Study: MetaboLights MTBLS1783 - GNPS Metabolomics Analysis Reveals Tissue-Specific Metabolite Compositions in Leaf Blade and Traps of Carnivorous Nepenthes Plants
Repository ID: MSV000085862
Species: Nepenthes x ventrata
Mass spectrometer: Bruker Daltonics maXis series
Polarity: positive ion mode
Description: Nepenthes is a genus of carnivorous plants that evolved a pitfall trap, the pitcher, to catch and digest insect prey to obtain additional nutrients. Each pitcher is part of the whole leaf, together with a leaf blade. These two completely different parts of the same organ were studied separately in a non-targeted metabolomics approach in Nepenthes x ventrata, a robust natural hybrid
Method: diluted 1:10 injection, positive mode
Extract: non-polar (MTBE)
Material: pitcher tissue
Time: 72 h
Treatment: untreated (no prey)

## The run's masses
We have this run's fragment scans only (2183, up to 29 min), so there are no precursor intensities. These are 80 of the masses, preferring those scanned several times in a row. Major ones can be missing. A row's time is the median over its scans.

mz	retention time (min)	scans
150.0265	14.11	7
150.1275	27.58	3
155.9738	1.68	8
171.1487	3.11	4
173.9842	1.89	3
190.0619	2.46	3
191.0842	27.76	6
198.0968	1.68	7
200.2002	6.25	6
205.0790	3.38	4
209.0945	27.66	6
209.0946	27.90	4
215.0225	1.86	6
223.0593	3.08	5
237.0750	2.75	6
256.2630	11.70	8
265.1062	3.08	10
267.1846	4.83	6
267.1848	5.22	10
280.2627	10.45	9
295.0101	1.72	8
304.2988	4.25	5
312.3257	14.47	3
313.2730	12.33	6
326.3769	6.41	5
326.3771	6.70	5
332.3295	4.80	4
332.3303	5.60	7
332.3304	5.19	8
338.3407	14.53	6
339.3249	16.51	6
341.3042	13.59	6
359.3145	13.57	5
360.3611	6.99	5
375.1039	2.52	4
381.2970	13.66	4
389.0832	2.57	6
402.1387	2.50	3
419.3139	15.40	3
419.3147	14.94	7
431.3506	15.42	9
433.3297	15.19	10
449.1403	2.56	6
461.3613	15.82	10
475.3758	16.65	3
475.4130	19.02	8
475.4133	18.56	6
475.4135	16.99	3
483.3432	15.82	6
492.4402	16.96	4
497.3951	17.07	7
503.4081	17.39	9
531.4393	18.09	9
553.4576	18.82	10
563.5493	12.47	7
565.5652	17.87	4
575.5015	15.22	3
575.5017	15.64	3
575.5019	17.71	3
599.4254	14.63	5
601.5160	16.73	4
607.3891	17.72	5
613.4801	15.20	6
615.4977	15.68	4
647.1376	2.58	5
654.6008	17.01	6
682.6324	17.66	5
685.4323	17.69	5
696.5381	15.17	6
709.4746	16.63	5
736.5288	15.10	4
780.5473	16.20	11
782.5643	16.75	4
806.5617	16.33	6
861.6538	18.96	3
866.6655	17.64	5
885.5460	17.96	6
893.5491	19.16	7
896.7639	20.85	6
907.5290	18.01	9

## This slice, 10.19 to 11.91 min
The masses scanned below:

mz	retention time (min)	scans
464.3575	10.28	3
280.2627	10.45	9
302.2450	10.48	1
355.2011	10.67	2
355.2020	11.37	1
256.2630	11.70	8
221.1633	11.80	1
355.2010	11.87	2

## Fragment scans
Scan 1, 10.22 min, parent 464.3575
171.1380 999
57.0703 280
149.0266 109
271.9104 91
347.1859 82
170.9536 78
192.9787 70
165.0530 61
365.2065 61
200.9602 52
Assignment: Ion formula probably C24H50NO7+. Confidence 0.72.
Peaks:
- 57.0703 = C4H9+
- 165.0530 = C9H9O3+
- 171.1380 = C10H19O2+

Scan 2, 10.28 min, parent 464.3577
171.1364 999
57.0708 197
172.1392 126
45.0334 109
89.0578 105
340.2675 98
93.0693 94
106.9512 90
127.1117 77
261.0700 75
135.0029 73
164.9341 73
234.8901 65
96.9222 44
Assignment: Likely Tetraethylene glycol di(2-ethylhexanoate), CCCCC(CC)C(=O)OCCOCCOCCOCCOC(=O)C(CC)CCCC (C24H46O7, [M+NH4]+). Confidence 0.85. Likely class: Fatty Acyls. This scan alone may not settle the call.
Peaks:
- 45.0334 = C2H5O+
- 57.0708 = C4H9+ (piece *CCCC)
- 93.0693 = C7H9+
- 127.1117 = C8H15O+ (piece *C(=O)C(CC)CCCC)
- 171.1364 = C10H19O2+ (piece *CCOC(=O)C(CC)CCCC)
Possible structures for C24H46O7 [M+NH4]+ (probability):
- 0.85 Tetraethylene glycol di(2-ethylhexanoate), CCCCC(CC)C(=O)OCCOCCOCCOCCOC(=O)C(CC)CCCC
- 0.15 none of these

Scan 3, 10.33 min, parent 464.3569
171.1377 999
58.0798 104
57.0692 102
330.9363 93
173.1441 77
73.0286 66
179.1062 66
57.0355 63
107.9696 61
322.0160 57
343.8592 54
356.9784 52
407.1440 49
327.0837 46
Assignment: Tentatively Tetraethylene glycol di(2-ethylhexanoate), CCCCC(CC)C(=O)OCCOCCOCCOCCOC(=O)C(CC)CCCC (C24H46O7, [M+NH4]+). This scan alone may not settle the call. Confidence 0.70.
Peaks:
- 57.0692 = C4H9+
- 73.0286 = C3H5O2+
- 171.1377 = C10H19O2+
- 179.1062 = C11H15O2+
Possible structures for C24H46O7 [M+NH4]+ (probability):
- 0.70 Tetraethylene glycol di(2-ethylhexanoate), CCCCC(CC)C(=O)OCCOCCOCCOCCOC(=O)C(CC)CCCC
- 0.30 none of these

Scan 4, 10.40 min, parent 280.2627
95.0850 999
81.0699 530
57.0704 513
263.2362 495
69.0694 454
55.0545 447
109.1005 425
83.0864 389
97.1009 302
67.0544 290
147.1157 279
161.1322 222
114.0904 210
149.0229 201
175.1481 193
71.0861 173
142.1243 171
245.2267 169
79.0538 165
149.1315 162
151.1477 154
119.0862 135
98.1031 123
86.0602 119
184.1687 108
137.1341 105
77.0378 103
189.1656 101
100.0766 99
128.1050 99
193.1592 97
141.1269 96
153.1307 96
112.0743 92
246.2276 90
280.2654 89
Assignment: A weak lead: FA 18:2 amide, C18H33NO, [M+H]+. Confidence 0.63.
Peaks:
- 55.0545 = C4H7+
- 57.0704 = C4H9+
- 67.0544 = C5H7+
- 69.0694 = C5H9+
- 71.0861 = C5H11+
- 77.0378 = C6H5+
- 79.0538 = C6H7+
- 81.0699 = C6H9+
- 83.0864 = C6H11+
- 86.0602 = C4H8NO+
- 95.0850 = C7H11+
- 97.1009 = C7H13+
- 100.0766 = C5H10NO+
- 109.1005 = C8H13+
- 112.0743 = C6H10NO+
- 114.0904 = C6H12NO+
- 119.0862 = C9H11+
- 141.1269 = C9H17O+
- 147.1157 = C11H15+
- 149.1315 = C11H17+
- 151.1477 = C11H19+
- 184.1687 = C11H22NO+ loss of C7H12
- 193.1592 = C13H21O+ loss of C5H13N
- 245.2267 = C18H29+ loss of H2O + NH3
- 263.2362 = C18H31O+ loss of NH3
- 280.2654 = C18H34NO+ precursor

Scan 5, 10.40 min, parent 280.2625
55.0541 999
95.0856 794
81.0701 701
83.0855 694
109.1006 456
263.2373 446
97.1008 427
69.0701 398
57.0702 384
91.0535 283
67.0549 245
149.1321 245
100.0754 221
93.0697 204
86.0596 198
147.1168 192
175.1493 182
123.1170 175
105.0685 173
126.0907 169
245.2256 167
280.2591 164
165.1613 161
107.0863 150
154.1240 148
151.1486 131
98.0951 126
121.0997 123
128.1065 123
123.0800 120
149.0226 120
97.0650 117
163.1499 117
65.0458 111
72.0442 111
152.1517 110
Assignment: A weak lead: FA 18:2 amide, C18H33NO, [M+H]+. Confidence 0.64.
Peaks:
- 55.0541 = C4H7+
- 57.0702 = C4H9+
- 67.0549 = C5H7+
- 69.0701 = C5H9+
- 72.0442 = C3H6NO+
- 81.0701 = C6H9+
- 83.0855 = C6H11+
- 86.0596 = C4H8NO+
- 91.0535 = C7H7+
- 93.0697 = C7H9+
- 95.0856 = C7H11+
- 97.0650 = C6H9O+
- 97.1008 = C7H13+
- 98.0951 = C6H12N+
- 100.0754 = C5H10NO+
- 105.0685 = C8H9+
- 107.0863 = C8H11+
- 109.1006 = C8H13+
- 121.0997 = C9H13+
- 123.0800 = C8H11O+
- 123.1170 = C9H15+
- 126.0907 = C7H12NO+
- 128.1065 = C7H14NO+
- 147.1168 = C11H15+
- 149.1321 = C11H17+
- 151.1486 = C11H19+
- 245.2256 = C18H29+ loss of H2O + NH3
- 263.2373 = C18H31O+ loss of NH3

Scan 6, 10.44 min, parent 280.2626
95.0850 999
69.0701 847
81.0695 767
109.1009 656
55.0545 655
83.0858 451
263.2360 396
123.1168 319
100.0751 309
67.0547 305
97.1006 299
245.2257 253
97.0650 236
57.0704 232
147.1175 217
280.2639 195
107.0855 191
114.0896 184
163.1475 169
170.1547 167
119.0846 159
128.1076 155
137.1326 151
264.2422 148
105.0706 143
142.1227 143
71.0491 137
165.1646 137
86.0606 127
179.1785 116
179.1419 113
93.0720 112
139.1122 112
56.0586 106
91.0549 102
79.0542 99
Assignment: A weak lead: FA 18:2 amide, C18H33NO, [M+H]+. Confidence 0.65.
Peaks:
- 55.0545 = C4H7+
- 57.0704 = C4H9+
- 67.0547 = C5H7+
- 69.0701 = C5H9+
- 71.0491 = C4H7O+
- 79.0542 = C6H7+
- 81.0695 = C6H9+
- 83.0858 = C6H11+
- 86.0606 = C4H8NO+
- 91.0549 = C7H7+
- 95.0850 = C7H11+
- 97.0650 = C6H9O+
- 97.1006 = C7H13+
- 100.0751 = C5H10NO+
- 105.0706 = C8H9+
- 107.0855 = C8H11+
- 109.1009 = C8H13+
- 119.0846 = C9H11+
- 123.1168 = C9H15+
- 128.1076 = C7H14NO+
- 137.1326 = C10H17+
- 139.1122 = C9H15O+
- 142.1227 = C8H16NO+
- 147.1175 = C11H15+
- 163.1475 = C12H19+
- 165.1646 = C12H21+
- 170.1547 = C10H20NO+
- 179.1419 = C12H19O+
- 179.1785 = C13H23+
- 245.2257 = C18H29+ loss of H2O + NH3
- 263.2360 = C18H31O+ loss of NH3
- 280.2639 = C18H34NO+ precursor

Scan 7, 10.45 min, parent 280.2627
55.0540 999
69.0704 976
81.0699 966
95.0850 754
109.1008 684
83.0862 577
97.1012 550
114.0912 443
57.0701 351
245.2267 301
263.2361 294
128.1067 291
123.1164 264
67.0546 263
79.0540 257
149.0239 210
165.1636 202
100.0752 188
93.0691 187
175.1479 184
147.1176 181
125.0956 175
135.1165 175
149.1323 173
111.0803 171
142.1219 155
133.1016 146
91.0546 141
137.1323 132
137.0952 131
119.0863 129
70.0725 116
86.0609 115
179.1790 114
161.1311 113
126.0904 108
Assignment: A weak lead: FA 18:2 amide, C18H33NO, [M+H]+. Confidence 0.66.
Peaks:
- 55.0540 = C4H7+
- 57.0701 = C4H9+
- 67.0546 = C5H7+
- 69.0704 = C5H9+
- 79.0540 = C6H7+
- 81.0699 = C6H9+
- 83.0862 = C6H11+
- 86.0609 = C4H8NO+
- 91.0546 = C7H7+
- 93.0691 = C7H9+
- 95.0850 = C7H11+
- 97.1012 = C7H13+
- 100.0752 = C5H10NO+
- 109.1008 = C8H13+
- 111.0803 = C7H11O+
- 114.0912 = C6H12NO+
- 119.0863 = C9H11+
- 123.1164 = C9H15+
- 125.0956 = C8H13O+
- 126.0904 = C7H12NO+
- 128.1067 = C7H14NO+
- 133.1016 = C10H13+
- 135.1165 = C10H15+
- 137.0952 = C9H13O+
- 137.1323 = C10H17+
- 142.1219 = C8H16NO+
- 147.1176 = C11H15+
- 149.1323 = C11H17+
- 165.1636 = C12H21+
- 179.1790 = C13H23+
- 245.2267 = C18H29+ loss of H2O + NH3
- 263.2361 = C18H31O+ loss of NH3

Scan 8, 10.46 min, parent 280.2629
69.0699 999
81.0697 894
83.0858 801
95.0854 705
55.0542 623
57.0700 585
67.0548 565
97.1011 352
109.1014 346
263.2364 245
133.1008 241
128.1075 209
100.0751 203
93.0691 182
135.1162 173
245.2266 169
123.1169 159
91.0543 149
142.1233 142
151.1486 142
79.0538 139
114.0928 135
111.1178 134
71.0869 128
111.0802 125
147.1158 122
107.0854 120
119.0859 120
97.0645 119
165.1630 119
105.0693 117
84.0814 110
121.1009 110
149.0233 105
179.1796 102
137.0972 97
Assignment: A weak lead: FA 18:2 amide, C18H33NO, [M+H]+. Confidence 0.66.
Peaks:
- 55.0542 = C4H7+
- 57.0700 = C4H9+
- 67.0548 = C5H7+
- 69.0699 = C5H9+
- 79.0538 = C6H7+
- 81.0697 = C6H9+
- 83.0858 = C6H11+
- 84.0814 = C5H10N+
- 91.0543 = C7H7+
- 93.0691 = C7H9+
- 95.0854 = C7H11+
- 97.0645 = C6H9O+
- 97.1011 = C7H13+
- 100.0751 = C5H10NO+
- 105.0693 = C8H9+
- 107.0854 = C8H11+
- 109.1014 = C8H13+
- 111.0802 = C7H11O+
- 111.1178 = C8H15+
- 119.0859 = C9H11+
- 121.1009 = C9H13+
- 123.1169 = C9H15+
- 128.1075 = C7H14NO+
- 133.1008 = C10H13+
- 135.1162 = C10H15+
- 142.1233 = C8H16NO+
- 147.1158 = C11H15+
- 151.1486 = C11H19+
- 165.1630 = C12H21+
- 179.1796 = C13H23+
- 245.2266 = C18H29+ loss of H2O + NH3
- 263.2364 = C18H31O+ loss of NH3

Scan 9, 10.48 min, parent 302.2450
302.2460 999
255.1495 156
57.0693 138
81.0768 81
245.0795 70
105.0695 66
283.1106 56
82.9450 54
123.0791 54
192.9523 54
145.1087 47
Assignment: Comes out with scan 4, and the two masses fit one molecule, C18H33NO, as [M+H]+ there and [M+Na]+ here. So this ion is probably C18H33NNaO+.

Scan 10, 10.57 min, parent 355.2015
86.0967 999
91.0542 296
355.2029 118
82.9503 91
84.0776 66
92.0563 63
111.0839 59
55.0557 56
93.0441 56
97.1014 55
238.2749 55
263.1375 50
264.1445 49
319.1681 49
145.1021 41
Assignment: Ion formula probably C21H27N2O3+. This scan alone may not settle the call. Confidence 0.72.
Peaks:
- 86.0967 = C5H12N+
- 91.0542 = C7H7+
- 93.0441 = C5H5N2+
- 97.1014 = C7H13+
- 145.1021 = C11H13+
- 263.1375 = C14H19N2O3+ loss of C7H8
- 355.2029 = C21H27N2O3+ precursor

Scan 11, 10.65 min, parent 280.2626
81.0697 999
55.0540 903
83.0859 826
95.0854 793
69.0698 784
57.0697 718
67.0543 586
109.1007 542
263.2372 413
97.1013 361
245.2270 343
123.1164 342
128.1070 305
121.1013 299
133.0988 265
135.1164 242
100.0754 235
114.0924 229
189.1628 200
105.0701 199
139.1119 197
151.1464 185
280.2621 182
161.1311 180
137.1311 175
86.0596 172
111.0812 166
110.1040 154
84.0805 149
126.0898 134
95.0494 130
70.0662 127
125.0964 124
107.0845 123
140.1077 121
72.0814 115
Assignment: A weak lead: FA 18:2 amide, C18H33NO, [M+H]+. Confidence 0.65.
Peaks:
- 55.0540 = C4H7+
- 57.0697 = C4H9+
- 67.0543 = C5H7+
- 69.0698 = C5H9+
- 70.0662 = C4H8N+
- 72.0814 = C4H10N+
- 81.0697 = C6H9+
- 83.0859 = C6H11+
- 84.0805 = C5H10N+
- 86.0596 = C4H8NO+
- 95.0494 = C6H7O+
- 95.0854 = C7H11+
- 97.1013 = C7H13+
- 100.0754 = C5H10NO+
- 105.0701 = C8H9+
- 107.0845 = C8H11+
- 109.1007 = C8H13+
- 111.0812 = C7H11O+
- 114.0924 = C6H12NO+
- 121.1013 = C9H13+
- 123.1164 = C9H15+
- 125.0964 = C8H13O+
- 128.1070 = C7H14NO+
- 135.1164 = C10H15+
- 137.1311 = C10H17+
- 139.1119 = C9H15O+
- 140.1077 = C8H14NO+
- 245.2270 = C18H29+ loss of H2O + NH3
- 263.2372 = C18H31O+ loss of NH3
- 280.2621 = C18H34NO+ precursor

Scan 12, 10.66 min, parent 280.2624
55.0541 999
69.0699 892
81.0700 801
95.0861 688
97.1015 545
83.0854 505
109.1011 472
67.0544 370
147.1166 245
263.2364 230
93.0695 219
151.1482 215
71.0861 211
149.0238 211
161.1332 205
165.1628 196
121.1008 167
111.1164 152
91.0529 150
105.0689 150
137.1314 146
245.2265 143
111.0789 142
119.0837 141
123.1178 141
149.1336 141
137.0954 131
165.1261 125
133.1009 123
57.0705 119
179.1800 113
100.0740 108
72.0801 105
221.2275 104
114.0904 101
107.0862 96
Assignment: A weak lead: FA 18:2 amide, C18H33NO, [M+H]+. Confidence 0.65.
Peaks:
- 55.0541 = C4H7+
- 57.0705 = C4H9+
- 67.0544 = C5H7+
- 69.0699 = C5H9+
- 71.0861 = C5H11+
- 72.0801 = C4H10N+
- 81.0700 = C6H9+
- 83.0854 = C6H11+
- 91.0529 = C7H7+
- 93.0695 = C7H9+
- 95.0861 = C7H11+
- 97.1015 = C7H13+
- 105.0689 = C8H9+
- 107.0862 = C8H11+
- 109.1011 = C8H13+
- 111.1164 = C8H15+
- 114.0904 = C6H12NO+
- 121.1008 = C9H13+
- 123.1178 = C9H15+
- 133.1009 = C10H13+
- 137.0954 = C9H13O+
- 137.1314 = C10H17+
- 147.1166 = C11H15+
- 151.1482 = C11H19+
- 165.1261 = C11H17O+
- 165.1628 = C12H21+
- 179.1800 = C13H23+
- 221.2275 = C16H29+ loss of C2H5NO
- 245.2265 = C18H29+ loss of H2O + NH3
- 263.2364 = C18H31O+ loss of NH3

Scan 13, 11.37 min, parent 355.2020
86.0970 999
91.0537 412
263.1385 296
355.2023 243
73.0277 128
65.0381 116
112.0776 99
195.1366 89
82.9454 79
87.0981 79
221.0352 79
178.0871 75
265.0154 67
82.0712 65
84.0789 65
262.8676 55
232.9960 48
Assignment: Ion formula probably C21H27N2O3+. This scan alone may not settle the call. Confidence 0.77.
Peaks:
- 65.0381 = C5H5+
- 73.0277 = C3H5O2+
- 86.0970 = C5H12N+
- 91.0537 = C7H7+
- 178.0871 = C10H12NO2+
- 195.1366 = C12H19O2+
- 263.1385 = C14H19N2O3+ loss of C7H8
- 355.2023 = C21H27N2O3+ precursor

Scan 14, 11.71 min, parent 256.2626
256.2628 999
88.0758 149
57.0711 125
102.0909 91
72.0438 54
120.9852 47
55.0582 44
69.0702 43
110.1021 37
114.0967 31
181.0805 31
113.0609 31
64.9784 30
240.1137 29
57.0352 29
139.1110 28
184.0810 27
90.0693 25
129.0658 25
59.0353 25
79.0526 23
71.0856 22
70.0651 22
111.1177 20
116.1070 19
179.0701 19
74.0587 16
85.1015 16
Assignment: Ion C16H34NO+, likely [M+H]+ of C16H33NO; structure open.

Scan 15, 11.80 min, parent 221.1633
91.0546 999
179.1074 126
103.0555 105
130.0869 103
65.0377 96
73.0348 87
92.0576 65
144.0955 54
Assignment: Ion formula probably C13H21N2O+. The call may need more than this one scan. Confidence 0.60.
Peaks:
- 65.0377 = C5H5+
- 91.0546 = C7H7+

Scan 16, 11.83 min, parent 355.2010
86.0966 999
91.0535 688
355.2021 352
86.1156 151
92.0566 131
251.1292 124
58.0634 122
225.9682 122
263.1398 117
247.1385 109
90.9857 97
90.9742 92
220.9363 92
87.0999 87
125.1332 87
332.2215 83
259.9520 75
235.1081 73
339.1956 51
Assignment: Ion formula probably C21H27N2O3+. This scan alone may not settle the call. Confidence 0.89.
Peaks:
- 86.0966 = C5H12N+
- 91.0535 = C7H7+
- 125.1332 = C9H17+
- 235.1081 = C12H15N2O3+
- 251.1292 = C17H17NO+•
- 263.1398 = C14H19N2O3+ loss of C7H8
- 355.2021 = C21H27N2O3+ precursor

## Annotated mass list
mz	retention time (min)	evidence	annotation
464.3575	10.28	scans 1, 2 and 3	likely Tetraethylene glycol di(2-ethylhexanoate), C24H46O7 [M+NH4]+, usually a lab contaminant
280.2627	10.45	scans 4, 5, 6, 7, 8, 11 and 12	tentatively FA 18:2 amide, C18H33NO [M+H]+
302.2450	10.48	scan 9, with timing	probably [M+Na]+ of the molecule that gives 280.2627 (tentatively FA 18:2 amide)
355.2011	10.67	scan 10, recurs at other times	tentatively C21H27N2O3+ (perhaps background, or a peak's tail)
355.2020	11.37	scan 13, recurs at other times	tentatively C21H27N2O3+ (perhaps background, or a peak's tail)
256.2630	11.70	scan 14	probably C16H33NO [M+H]+
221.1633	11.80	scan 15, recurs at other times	tentatively C13H21N2O+ (perhaps background, or a peak's tail)
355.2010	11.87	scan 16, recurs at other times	tentatively C21H27N2O3+ (perhaps background, or a peak's tail)

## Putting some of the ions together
- At 10.45 min, 2 masses probably come from one molecule, tentatively FA 18:2 amide (C18H33NO): 280.2627 [M+H]+ and 302.2450 [M+Na]+.